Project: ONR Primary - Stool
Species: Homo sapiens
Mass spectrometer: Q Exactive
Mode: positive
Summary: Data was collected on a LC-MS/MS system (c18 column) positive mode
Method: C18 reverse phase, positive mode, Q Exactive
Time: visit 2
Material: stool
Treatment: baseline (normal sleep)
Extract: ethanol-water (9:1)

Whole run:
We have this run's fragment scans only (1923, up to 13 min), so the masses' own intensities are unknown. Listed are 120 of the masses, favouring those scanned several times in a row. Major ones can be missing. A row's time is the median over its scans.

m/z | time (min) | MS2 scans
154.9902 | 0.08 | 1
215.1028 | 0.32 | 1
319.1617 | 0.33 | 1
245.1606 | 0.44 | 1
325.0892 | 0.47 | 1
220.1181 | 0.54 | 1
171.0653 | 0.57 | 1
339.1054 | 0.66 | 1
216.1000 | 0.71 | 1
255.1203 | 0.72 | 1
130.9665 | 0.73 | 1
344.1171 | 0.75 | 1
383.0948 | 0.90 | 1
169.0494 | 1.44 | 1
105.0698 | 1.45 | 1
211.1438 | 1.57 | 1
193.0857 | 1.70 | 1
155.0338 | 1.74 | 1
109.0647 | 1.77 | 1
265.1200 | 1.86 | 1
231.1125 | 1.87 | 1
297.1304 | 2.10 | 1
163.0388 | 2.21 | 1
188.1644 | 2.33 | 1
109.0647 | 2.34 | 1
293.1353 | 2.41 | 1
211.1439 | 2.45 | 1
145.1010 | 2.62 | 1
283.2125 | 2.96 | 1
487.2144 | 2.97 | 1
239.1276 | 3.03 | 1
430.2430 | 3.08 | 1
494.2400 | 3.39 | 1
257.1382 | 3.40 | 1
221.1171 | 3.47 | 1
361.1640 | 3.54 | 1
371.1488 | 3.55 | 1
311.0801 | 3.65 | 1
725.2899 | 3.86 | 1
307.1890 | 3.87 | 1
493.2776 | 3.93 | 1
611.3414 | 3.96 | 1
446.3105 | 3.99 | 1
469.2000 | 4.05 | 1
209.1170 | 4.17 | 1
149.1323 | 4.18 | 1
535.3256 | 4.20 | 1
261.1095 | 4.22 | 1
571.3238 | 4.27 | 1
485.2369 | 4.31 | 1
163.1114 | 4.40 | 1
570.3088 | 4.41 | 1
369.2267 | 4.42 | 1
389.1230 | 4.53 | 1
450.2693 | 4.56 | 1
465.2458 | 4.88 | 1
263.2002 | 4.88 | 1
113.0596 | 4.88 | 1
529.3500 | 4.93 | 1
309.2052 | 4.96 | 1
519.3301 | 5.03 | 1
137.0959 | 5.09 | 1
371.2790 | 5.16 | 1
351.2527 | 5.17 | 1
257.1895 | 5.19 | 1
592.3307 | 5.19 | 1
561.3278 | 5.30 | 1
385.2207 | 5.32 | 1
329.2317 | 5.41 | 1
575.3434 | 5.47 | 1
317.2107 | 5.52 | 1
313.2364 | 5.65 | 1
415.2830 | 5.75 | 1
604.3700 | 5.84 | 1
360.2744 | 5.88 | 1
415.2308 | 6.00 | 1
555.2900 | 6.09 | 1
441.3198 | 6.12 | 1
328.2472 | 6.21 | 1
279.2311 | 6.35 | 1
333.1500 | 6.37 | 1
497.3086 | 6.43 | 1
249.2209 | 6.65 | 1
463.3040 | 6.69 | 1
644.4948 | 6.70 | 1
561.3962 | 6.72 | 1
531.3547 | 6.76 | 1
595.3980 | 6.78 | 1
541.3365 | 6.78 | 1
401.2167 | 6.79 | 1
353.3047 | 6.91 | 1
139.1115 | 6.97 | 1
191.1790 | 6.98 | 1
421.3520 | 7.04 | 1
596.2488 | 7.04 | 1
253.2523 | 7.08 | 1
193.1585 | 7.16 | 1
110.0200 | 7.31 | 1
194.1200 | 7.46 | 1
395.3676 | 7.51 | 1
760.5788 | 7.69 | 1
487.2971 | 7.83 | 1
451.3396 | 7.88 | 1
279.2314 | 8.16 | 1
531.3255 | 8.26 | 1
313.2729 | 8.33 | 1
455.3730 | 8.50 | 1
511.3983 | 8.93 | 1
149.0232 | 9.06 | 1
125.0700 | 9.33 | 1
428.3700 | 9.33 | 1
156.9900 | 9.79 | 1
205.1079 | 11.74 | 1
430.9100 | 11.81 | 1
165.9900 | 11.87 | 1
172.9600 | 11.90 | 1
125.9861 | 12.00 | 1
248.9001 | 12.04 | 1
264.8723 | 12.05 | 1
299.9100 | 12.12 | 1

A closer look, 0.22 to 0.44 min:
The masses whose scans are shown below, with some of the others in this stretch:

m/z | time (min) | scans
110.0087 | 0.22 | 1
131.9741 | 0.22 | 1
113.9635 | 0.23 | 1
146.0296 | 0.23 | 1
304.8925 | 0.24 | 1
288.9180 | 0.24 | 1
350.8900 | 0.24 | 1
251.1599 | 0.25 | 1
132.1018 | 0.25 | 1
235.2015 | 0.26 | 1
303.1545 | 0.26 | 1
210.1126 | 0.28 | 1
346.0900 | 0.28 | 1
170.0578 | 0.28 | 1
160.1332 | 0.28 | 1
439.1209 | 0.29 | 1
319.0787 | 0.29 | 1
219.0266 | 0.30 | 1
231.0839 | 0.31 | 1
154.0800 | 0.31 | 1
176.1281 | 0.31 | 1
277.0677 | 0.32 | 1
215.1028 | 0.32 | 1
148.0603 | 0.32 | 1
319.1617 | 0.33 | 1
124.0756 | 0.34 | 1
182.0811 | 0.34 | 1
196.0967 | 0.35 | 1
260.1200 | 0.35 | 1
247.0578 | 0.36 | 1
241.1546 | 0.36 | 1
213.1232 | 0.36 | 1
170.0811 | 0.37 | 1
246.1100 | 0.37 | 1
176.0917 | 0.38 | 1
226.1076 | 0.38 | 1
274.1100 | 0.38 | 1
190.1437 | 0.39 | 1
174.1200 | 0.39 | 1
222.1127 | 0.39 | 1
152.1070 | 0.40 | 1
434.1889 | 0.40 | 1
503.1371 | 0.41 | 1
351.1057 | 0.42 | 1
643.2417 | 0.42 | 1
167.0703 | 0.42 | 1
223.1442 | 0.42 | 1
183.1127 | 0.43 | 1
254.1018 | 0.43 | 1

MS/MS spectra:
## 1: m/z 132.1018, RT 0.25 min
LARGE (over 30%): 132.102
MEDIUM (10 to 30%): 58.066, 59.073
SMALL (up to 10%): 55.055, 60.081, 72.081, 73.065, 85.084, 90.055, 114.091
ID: The ion is C6H14NO2+.
Peaks: 55.055 C4H7+ (loss of C2H7NO2); 58.066 C3H8N+ (loss of C3H6O2); 60.081 C3H10N+ (loss of C3H4O2); 72.081 C4H10N+ (loss of C2H4O2); 73.065 C4H9O+ (loss of C2H5NO); 90.055 C3H8NO2+ (loss of C3H6); 114.091 C6H12NO+ (loss of H2O); 132.102 C6H14NO2+ (precursor)

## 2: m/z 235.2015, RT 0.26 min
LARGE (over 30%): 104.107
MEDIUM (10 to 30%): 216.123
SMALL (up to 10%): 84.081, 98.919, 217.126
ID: Ion formula probably C11H27N2O3+.
Peaks: 84.081 C5H10N+; 104.107 C5H14NO+

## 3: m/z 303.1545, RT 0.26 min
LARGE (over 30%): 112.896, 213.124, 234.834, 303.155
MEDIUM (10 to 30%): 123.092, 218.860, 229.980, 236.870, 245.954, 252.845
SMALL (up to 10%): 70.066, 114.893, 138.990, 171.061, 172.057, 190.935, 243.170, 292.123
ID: Ion formula probably C13H23N2O6+. The call may need more than this one scan.

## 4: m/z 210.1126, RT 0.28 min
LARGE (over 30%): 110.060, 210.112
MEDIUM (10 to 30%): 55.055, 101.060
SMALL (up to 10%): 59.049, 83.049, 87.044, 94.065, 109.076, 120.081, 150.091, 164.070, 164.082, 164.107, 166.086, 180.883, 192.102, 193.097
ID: The ion is C11H16NO3+.
Possible structures for C11H15NO3 [M+H]+ (probability): 5-(4-methyl-2-oxo-1-pyridinyl)pentanoic acid, Cc1ccn(CCCCC(=O)O)c(=O)c1 0.06; 5-(3-methyl-2-oxo-1-pyridinyl)pentanoic acid, Cc1cccn(CCCCC(=O)O)c1=O 0.04; none of these 0.90
Peaks: 55.055 C4H7+; 59.049 C3H7O+; 83.049 C5H7O+; 87.044 C4H7O2+; 94.065 C6H8N+; 101.060 C5H9O2+; 110.060 C6H8NO+; 150.091 C9H12NO+ (loss of C2H4O2); 164.070 C9H10NO2+ (loss of C2H6O); 164.107 C10H14NO+ (loss of CH2O2); 166.086 C9H12NO2+ (loss of C2H4O); 192.102 C11H14NO2+ (loss of H2O); 210.112 C11H16NO3+ (precursor)

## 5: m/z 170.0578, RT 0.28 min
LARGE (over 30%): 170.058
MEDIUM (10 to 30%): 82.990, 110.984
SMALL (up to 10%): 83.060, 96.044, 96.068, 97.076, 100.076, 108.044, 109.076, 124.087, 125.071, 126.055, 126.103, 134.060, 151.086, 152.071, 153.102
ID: Tentatively Beta-alanine betaine, C[N+](C)(C)CCC(=O)[O-] or a related isomer (C6H13NO2, [M+K]+). This ion alone may not settle the call.
Peaks: 82.990 C2H4KO+ (loss of C4H9NO); 100.076 C5H10NO+ (loss of CH3KO); 110.984 C3H4KO2+ (loss of C3H9N); 170.058 C6H13KNO2+ (precursor)

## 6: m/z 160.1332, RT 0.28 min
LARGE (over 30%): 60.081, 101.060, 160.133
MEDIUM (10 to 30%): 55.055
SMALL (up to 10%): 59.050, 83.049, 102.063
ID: The ion is C8H18NO2+.
Peaks: 55.055 C4H7+; 60.081 C3H10N+; 83.049 C5H7O+; 101.060 C5H9O2+ (loss of C3H9N); 160.133 C8H18NO2+ (precursor)

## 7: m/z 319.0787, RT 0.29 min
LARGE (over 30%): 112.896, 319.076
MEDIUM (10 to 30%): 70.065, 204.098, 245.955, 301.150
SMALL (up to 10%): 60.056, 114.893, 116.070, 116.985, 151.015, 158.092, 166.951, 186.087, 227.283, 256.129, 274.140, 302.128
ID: Low-mass fragments fit 158.092 C6H12N3O2+, 116.070 C5H10NO2+, 70.065 C4H8N+. Often a marker: 70.065 (proline immonium); isomers are possible.

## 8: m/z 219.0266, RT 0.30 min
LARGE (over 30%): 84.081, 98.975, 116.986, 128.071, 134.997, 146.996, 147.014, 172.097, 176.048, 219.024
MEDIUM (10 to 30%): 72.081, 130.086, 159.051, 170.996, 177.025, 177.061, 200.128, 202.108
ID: No confident match or formula.

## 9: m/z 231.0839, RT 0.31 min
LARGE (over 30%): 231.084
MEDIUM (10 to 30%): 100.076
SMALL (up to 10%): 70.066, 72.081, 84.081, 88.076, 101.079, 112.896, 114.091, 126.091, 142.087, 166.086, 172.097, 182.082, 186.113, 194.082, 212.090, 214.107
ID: Reads as inorganic or metal-containing ion. This scan alone may not settle the call.

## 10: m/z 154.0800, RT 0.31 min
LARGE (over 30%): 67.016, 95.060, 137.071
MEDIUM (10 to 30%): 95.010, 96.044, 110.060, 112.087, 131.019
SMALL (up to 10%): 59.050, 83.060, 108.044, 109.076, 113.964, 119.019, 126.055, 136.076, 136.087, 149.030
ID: Unknown.

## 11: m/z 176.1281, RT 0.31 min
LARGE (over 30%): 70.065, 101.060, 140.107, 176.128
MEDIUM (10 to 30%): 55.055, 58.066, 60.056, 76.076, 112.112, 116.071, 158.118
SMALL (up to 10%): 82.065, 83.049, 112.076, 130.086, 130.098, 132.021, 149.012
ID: [M+H]+ of C8H17NO3; best candidate, uncertain: 5-(2-hydroxypropylamino)pentanoic acid, CC(O)CNCCCCC(=O)O.
Possible structures for C8H17NO3 [M+H]+ (probability): 5-(2-hydroxypropylamino)pentanoic acid, CC(O)CNCCCCC(=O)O 0.61; 5-(3-hydroxypropylamino)pentanoic acid, O=C(O)CCCCNCCCO 0.09; none of these 0.30
Peaks: 55.055 C4H7+; 58.066 C3H8N+; 70.065 C4H8N+; 76.076 C3H10NO+; 82.065 C5H8N+; 83.049 C5H7O+; 101.060 C5H9O2+ (loss of C3H9NO); 112.076 C6H10NO+; 112.112 C7H14N+ (loss of CH2O2 + H2O); 116.071 C5H10NO2+ (loss of C3H8O); 130.086 C6H12NO2+ (loss of C2H6O); 140.107 C8H14NO+ (loss of 2 H2O); 158.118 C8H16NO2+ (loss of H2O); 176.128 C8H18NO3+ (precursor)

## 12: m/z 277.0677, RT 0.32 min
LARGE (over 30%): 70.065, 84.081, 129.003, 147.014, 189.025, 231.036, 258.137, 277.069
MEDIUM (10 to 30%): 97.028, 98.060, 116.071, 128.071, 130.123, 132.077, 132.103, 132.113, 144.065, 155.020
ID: Low-mass fragments fit 144.065 C6H10NO3+, 128.071 C6H10NO2+, 116.071 C5H10NO2+, 97.028 C5H5O2+, 70.065 C4H8N+. Often a marker: 70.065 (proline immonium); isomers are possible.

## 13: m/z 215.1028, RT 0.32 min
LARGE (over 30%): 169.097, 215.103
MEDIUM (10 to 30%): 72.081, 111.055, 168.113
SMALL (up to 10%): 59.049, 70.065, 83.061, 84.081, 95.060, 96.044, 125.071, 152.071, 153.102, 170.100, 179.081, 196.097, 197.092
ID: C9H15N2O4+; most likely C9H14N2O4 as [M+H]+. No structure assigned.
Peaks: 70.065 C4H8N+; 72.081 C4H10N+; 83.061 C4H7N2+; 84.081 C5H10N+; 95.060 C5H7N2+; 96.044 C5H6NO+; 111.055 C5H7N2O+; 125.071 C6H9N2O+ (loss of C3H6O3); 152.071 C8H10NO2+ (loss of CH5NO2); 153.102 C8H13N2O+ (loss of CH2O3); 169.097 C8H13N2O2+ (loss of CH2O2); 197.092 C9H13N2O3+ (loss of H2O); 215.103 C9H15N2O4+ (precursor)

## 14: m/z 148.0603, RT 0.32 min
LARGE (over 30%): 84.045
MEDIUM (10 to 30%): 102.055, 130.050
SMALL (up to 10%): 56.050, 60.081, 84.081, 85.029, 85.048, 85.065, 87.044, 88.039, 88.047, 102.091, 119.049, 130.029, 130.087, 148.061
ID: [M+H]+ of glutamic acid (C5H9NO4); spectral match. NC(CCC(=O)O)C(=O)O.
Peaks: 56.050 C3H6N+ (loss of C2H4O4); 84.045 C4H6NO+ (loss of CH2O2 + H2O); 85.029 C4H5O2+ (loss of CH5NO2); 102.055 C4H8NO2+ (loss of CH2O2); 130.050 C5H8NO3+ (loss of H2O); 148.061 C5H10NO4+ (precursor)

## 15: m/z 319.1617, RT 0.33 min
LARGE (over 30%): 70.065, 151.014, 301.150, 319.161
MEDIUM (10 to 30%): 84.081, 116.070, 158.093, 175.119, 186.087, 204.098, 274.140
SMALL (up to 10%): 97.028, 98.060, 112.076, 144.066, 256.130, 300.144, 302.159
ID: C12H23N4O6+; most likely C12H22N4O6 as [M+H]+. No structure assigned. Likely class: Carboxylic acids and derivatives.
Possible structures for C12H22N4O6 [M+H]+ (probability): Imidazolone A, NC(CCCN=C1NC(=O)C(CC(O)C(O)CO)N1)C(=O)O 0.32; NC1=NC(CC(O)C(O)CO)C(=O)N1CCCC(N)C(=O)O 0.09; N=C1NC(=O)C(CC(O)C(O)CO)N1CCCC(N)C(=O)O 0.07; CC1(O)NC(=NCCCC(N)C(=O)O)NC(C)(C(=O)O)C1O 0.04; none of these 0.48
Peaks: 70.065 C4H8N+; 84.081 C5H10N+; 97.028 C5H5O2+; 98.060 C5H8NO+; 112.076 C6H10NO+; 116.070 C5H10NO2+; 144.066 C6H10NO3+; 158.093 C6H12N3O2+; 175.119 C6H15N4O2+; 186.087 C7H12N3O3+; 204.098 C7H14N3O4+; 256.130 C11H18N3O4+ (loss of CH5NO2); 274.140 C11H20N3O5+ (loss of CH3NO); 301.150 C12H21N4O5+ (loss of H2O); 319.161 C12H23N4O6+ (precursor)

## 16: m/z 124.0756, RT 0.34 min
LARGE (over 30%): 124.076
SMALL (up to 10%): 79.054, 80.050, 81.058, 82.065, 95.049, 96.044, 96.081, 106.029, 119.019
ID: The ion is C7H10NO+.
Peaks: 79.054 C6H7+ (loss of CH3NO); 80.050 C5H6N+ (loss of C2H4O); 82.065 C5H8N+ (loss of C2H2O); 95.049 C6H7O+ (loss of CH3N); 96.044 C5H6NO+ (loss of C2H4); 96.081 C6H10N+ (loss of CO); 124.076 C7H10NO+ (precursor)

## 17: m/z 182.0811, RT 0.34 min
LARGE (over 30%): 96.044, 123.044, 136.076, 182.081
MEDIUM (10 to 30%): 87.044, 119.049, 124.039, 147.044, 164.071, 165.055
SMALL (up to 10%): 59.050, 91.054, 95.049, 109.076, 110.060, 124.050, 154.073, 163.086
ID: [M+H]+ of C9H11NO3. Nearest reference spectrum Tyrosine, NC(Cc1ccc(O)cc1)C(=O)O; the fit is partial, so an isomer is as likely.
Peaks: 91.054 C7H7+ (loss of C2H5NO3); 95.049 C6H7O+ (loss of C3H5NO2); 119.049 C8H7O+ (loss of CH5NO2); 123.044 C7H7O2+ (loss of C2H5NO); 136.076 C8H10NO+ (loss of CH2O2); 147.044 C9H7O2+ (loss of H2O + NH3); 165.055 C9H9O3+ (loss of NH3); 182.081 C9H12NO3+ (precursor)

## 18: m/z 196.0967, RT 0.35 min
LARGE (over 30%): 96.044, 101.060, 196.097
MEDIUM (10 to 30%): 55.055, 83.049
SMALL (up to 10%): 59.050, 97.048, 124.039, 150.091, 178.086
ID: The ion is C10H14NO3+.
Peaks: 55.055 C4H7+; 59.050 C3H7O+; 83.049 C5H7O+; 96.044 C5H6NO+; 101.060 C5H9O2+ (loss of C5H5NO); 150.091 C9H12NO+ (loss of CH2O2); 178.086 C10H12NO2+ (loss of H2O); 196.097 C10H14NO3+ (precursor)

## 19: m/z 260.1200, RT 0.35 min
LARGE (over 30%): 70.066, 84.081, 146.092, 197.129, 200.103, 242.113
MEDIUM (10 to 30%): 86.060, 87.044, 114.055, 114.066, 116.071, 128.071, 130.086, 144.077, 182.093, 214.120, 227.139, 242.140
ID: Low-mass fragments fit 146.092 C5H12N3O2+, 130.086 C6H12NO2+, 116.071 C5H10NO2+, 87.044 C4H7O2+, 86.060 C4H8NO+, 70.066 C4H8N+. Often a marker: 70.066 (proline immonium); isomers are possible.

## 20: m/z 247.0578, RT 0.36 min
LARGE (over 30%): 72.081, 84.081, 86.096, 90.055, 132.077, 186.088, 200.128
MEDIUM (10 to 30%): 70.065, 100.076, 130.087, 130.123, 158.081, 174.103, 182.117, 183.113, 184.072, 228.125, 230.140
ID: Low-mass fragments fit 158.081 C7H12NO3+, 130.087 C6H12NO2+, 100.076 C5H10NO+, 90.055 C3H8NO2+, 86.096 C5H12N+, 84.081 C5H10N+, 72.081 C4H10N+, 70.065 C4H8N+. Often a marker: 84.081 (lysine or pipecolate immonium), 70.065 (proline immonium); isomers are possible.

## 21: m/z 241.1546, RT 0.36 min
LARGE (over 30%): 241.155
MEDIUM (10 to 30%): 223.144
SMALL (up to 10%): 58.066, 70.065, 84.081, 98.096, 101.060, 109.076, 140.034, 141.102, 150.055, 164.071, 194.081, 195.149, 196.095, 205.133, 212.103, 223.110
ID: The ion is C12H21N2O3+. This scan alone may not settle the call.
Peaks: 58.066 C3H8N+; 70.065 C4H8N+; 84.081 C5H10N+; 98.096 C6H12N+; 101.060 C5H9O2+; 109.076 C6H9N2+; 140.034 C6H6NO3+; 141.102 C7H13N2O+; 164.071 C9H10NO2+; 195.149 C11H19N2O+ (loss of CH2O2); 205.133 C12H17N2O+ (loss of 2 H2O); 223.144 C12H19N2O2+ (loss of H2O); 241.155 C12H21N2O3+ (precursor)

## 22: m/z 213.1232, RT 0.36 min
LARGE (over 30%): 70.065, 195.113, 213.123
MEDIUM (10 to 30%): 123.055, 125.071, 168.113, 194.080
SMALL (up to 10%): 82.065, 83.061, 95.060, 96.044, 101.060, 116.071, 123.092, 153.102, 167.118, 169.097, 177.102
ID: C10H17N2O3+; most likely C10H16N2O3 as [M+H]+. No structure assigned.
Possible structures for C10H16N2O3 [M+H]+ (probability): Pro-Pro, O=C(O)C1CCCN1C(=O)C1CCCN1 0.49; none of these 0.51
Peaks: 70.065 C4H8N+; 82.065 C5H8N+; 83.061 C4H7N2+; 95.060 C5H7N2+; 96.044 C5H6NO+; 101.060 C5H9O2+; 116.071 C5H10NO2+ (loss of C5H7NO); 123.055 C6H7N2O+ (loss of C4H10O2); 123.092 C7H11N2+ (loss of C3H6O3); 125.071 C6H9N2O+ (loss of C4H8O2); 153.102 C8H13N2O+ (loss of C2H4O2); 167.118 C9H15N2O+ (loss of CH2O2); 169.097 C8H13N2O2+ (loss of C2H4O); 177.102 C10H13N2O+ (loss of 2 H2O); 195.113 C10H15N2O2+ (loss of H2O); 213.123 C10H17N2O3+ (precursor)

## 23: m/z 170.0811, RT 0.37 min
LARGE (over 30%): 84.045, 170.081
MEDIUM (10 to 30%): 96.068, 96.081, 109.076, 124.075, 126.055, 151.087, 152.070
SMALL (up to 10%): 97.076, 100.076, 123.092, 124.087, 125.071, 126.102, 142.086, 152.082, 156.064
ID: The ion is C8H12NO3+. This scan alone may not settle the call.
Peaks: 84.045 C4H6NO+ (loss of C4H6O2); 96.081 C6H10N+ (loss of C2H2O3); 100.076 C5H10NO+ (loss of C3H2O2); 124.075 C7H10NO+ (loss of CH2O2); 126.055 C6H8NO2+ (loss of C2H4O); 142.086 C7H12NO2+ (loss of CO); 152.070 C8H10NO2+ (loss of H2O); 170.081 C8H12NO3+ (precursor)

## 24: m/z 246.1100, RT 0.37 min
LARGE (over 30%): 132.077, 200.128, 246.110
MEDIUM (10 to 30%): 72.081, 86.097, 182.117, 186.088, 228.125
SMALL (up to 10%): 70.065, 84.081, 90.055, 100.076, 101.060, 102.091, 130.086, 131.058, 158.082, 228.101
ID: Ion formula probably C12H17NNaO3+. This ion alone may not settle the call.
Peaks: 70.065 C4H8N+; 72.081 C4H10N+; 84.081 C5H10N+; 86.097 C5H12N+; 90.055 C3H8NO2+; 100.076 C5H10NO+; 101.060 C5H9O2+; 102.091 C5H12NO+; 130.086 C6H12NO2+; 158.082 C7H12NO3+ (loss of C5H5Na); 182.117 C10H16NO2+ (loss of C2HNaO); 186.088 C10H13NNaO+ (loss of C2H4O2); 246.110 C12H17NNaO3+ (precursor)

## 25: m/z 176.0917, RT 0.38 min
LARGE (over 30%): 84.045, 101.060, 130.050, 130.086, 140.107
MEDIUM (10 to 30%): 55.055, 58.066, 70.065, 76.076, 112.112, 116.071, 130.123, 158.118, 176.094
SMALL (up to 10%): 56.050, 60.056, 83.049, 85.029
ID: C7H14NO4+; most likely C7H13NO4 as [M+H]+. No structure assigned. Likely class: Carboxylic acids and derivatives.
Peaks: 55.055 C4H7+; 56.050 C3H6N+; 58.066 C3H8N+; 70.065 C4H8N+; 76.076 C3H10NO+; 83.049 C5H7O+ (loss of C2H7NO3); 84.045 C4H6NO+ (loss of C3H8O3); 85.029 C4H5O2+ (loss of C3H9NO2); 101.060 C5H9O2+ (loss of C2H5NO2); 116.071 C5H10NO2+ (loss of C2H4O2); 130.050 C5H8NO3+ (loss of C2H6O); 130.086 C6H12NO2+ (loss of CH2O2); 176.094 C7H14NO4+ (precursor)

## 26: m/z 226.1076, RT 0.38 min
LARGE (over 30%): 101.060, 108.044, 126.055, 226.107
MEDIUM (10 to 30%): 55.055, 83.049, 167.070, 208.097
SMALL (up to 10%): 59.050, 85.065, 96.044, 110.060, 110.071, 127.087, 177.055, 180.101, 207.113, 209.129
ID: C11H16NO4+; most likely C11H15NO4 as [M+H]+. No structure assigned.
Peaks: 55.055 C4H7+; 59.050 C3H7O+; 83.049 C5H7O+; 85.065 C5H9O+; 96.044 C5H6NO+; 101.060 C5H9O2+; 108.044 C6H6NO+; 110.060 C6H8NO+; 126.055 C6H8NO2+; 167.070 C9H11O3+ (loss of C2H5NO); 177.055 C10H9O3+; 180.101 C10H14NO2+ (loss of CH2O2); 208.097 C11H14NO3+ (loss of H2O); 226.107 C11H16NO4+ (precursor)

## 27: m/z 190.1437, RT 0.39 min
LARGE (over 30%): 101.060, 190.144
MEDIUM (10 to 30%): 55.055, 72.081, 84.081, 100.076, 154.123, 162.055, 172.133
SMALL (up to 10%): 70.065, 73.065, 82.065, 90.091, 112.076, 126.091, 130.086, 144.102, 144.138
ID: C9H20NO3+; most likely C9H19NO3 as [M+H]+. No structure assigned.
Possible structures for C9H19NO3 [M+H]+ (probability): CC(O)C(C)NCCCCC(=O)O (in silico) 0.08; 5-(4-hydroxybutylamino)pentanoic acid, O=C(O)CCCCNCCCCO 0.07; none of these 0.85
Peaks: 55.055 C4H7+; 70.065 C4H8N+; 72.081 C4H10N+; 73.065 C4H9O+; 82.065 C5H8N+; 84.081 C5H10N+; 90.091 C4H12NO+; 100.076 C5H10NO+ (loss of C4H10O2); 101.060 C5H9O2+ (loss of C4H11NO); 112.076 C6H10NO+; 126.091 C7H12NO+; 130.086 C6H12NO2+ (loss of C3H8O); 144.102 C7H14NO2+ (loss of C2H6O); 144.138 C8H18NO+ (loss of CH2O2); 154.123 C9H16NO+ (loss of 2 H2O); 172.133 C9H18NO2+ (loss of H2O); 190.144 C9H20NO3+ (precursor)

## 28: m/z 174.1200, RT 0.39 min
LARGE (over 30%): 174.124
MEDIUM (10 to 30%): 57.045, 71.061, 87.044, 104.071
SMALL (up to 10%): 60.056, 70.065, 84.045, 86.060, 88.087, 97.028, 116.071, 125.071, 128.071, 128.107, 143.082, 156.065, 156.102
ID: No annotation.

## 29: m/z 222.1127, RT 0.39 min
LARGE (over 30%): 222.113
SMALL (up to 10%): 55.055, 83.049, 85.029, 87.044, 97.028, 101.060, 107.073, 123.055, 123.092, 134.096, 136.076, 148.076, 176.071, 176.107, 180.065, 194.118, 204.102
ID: Ion formula probably C12H16NO3+.
Peaks: 55.055 C4H7+; 83.049 C5H7O+; 85.029 C4H5O2+; 87.044 C4H7O2+; 97.028 C5H5O2+; 101.060 C5H9O2+; 107.073 C7H9N+•; 134.096 C9H12N+ (loss of C3H4O3); 136.076 C8H10NO+ (loss of C4H6O2); 148.076 C9H10NO+ (loss of C3H6O2); 176.071 C10H10NO2+ (loss of C2H6O); 176.107 C11H14NO+ (loss of CH2O2); 180.065 C9H10NO3+ (loss of C3H6); 194.118 C11H16NO2+ (loss of CO); 204.102 C12H14NO2+ (loss of H2O); 222.113 C12H16NO3+ (precursor)

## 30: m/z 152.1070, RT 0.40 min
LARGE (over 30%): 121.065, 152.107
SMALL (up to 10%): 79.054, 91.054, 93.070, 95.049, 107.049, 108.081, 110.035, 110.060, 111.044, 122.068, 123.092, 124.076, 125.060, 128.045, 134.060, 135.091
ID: The ion is C9H14NO+.
Peaks: 93.070 C7H9+ (loss of C2H5NO); 108.081 C7H10N+ (loss of C2H4O); 110.060 C6H8NO+ (loss of C3H6); 121.065 C8H9O+ (loss of CH5N); 124.076 C7H10NO+ (loss of C2H4); 152.107 C9H14NO+ (precursor)

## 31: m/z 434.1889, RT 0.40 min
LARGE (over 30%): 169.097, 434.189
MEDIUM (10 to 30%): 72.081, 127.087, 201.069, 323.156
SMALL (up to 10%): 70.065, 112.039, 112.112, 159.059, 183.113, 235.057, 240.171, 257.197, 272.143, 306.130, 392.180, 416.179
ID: C17H32N5O4S2+; most likely C17H31N5O4S2 as [M+H]+. No structure assigned. Likely class: Carboxylic acids and derivatives.
Peaks: 70.065 C4H8N+; 72.081 C4H10N+; 112.039 C5H6NO2+; 112.112 C7H14N+; 127.087 C6H11N2O+; 159.059 C6H11N2OS+; 169.097 C8H13N2O2+; 183.113 C9H15N2O2+; 240.171 C12H22N3O2+; 257.197 C12H25N4O2+; 272.143 C12H22N3O2S+; 306.130 C12H24N3O2S2+; 323.156 C12H27N4O2S2+; 416.179 C17H30N5O3S2+ (loss of H2O); 434.189 C17H32N5O4S2+ (precursor)

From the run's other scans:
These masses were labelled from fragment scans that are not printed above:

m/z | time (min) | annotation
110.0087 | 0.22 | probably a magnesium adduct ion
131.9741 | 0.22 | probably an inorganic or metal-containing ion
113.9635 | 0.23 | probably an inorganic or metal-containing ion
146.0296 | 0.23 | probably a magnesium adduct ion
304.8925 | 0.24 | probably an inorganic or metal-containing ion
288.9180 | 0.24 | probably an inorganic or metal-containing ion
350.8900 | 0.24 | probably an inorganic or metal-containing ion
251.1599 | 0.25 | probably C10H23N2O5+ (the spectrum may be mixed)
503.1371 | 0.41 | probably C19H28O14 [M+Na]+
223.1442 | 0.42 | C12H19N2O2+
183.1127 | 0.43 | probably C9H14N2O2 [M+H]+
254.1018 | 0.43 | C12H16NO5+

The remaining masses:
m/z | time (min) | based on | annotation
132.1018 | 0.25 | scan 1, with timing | probably [M+H]+ of the molecule that gives 170.0578 (tentatively Beta-alanine betaine or an isomer)
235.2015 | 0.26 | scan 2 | tentatively C11H27N2O3+
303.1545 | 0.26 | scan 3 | tentatively C13H23N2O6+
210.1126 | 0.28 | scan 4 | C11H16NO3+
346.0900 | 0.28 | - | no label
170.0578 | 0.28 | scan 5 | tentatively Beta-alanine betaine or an isomer, C6H13NO2 [M+K]+
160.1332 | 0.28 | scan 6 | C8H18NO2+
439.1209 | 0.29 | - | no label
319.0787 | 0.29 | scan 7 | no label
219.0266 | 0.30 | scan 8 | no label
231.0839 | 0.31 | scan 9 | probably an inorganic or metal-containing ion
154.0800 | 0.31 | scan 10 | no label
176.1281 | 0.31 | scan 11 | tentatively 5-(2-hydroxypropylamino)pentanoic acid, C8H17NO3 [M+H]+
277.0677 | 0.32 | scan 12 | no label
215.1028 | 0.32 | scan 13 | probably C9H14N2O4 [M+H]+
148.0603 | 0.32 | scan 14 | putatively glutamic acid, C5H9NO4 [M+H]+
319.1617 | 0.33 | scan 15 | probably C12H22N4O6 [M+H]+
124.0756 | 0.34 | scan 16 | C7H10NO+
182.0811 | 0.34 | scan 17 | tentatively Tyrosine or an isomer, C9H11NO3 [M+H]+
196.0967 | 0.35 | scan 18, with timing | probably [M+H-NH3]+ of the molecule that gives 213.1232 (C10H16N2O3)
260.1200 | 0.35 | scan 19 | no label
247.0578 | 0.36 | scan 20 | no label
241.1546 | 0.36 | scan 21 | probably C12H21N2O3+
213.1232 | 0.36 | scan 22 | probably C10H16N2O3 [M+H]+
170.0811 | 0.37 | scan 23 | probably C8H12NO3+
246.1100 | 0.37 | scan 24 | tentatively C12H17NNaO3+
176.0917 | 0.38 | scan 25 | probably C7H13NO4 [M+H]+
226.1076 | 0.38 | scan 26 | probably C11H15NO4 [M+H]+
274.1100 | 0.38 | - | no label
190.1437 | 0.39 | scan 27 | probably C9H19NO3 [M+H]+
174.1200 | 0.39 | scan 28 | no label
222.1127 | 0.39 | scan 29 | tentatively C12H16NO3+
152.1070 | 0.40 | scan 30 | C9H14NO+
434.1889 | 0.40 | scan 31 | probably C17H31N5O4S2 [M+H]+
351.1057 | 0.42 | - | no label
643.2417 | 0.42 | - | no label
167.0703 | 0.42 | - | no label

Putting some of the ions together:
- At 0.28 min, 2 masses probably come from one molecule, tentatively Beta-alanine betaine or an isomer (C6H13NO2): 170.0578 [M+K]+ and 132.1018 [M+H]+.
- At 0.36 min, 2 masses probably come from one molecule, C10H16N2O3: 213.1232 [M+H]+ and 196.0967 [M+H-NH3]+.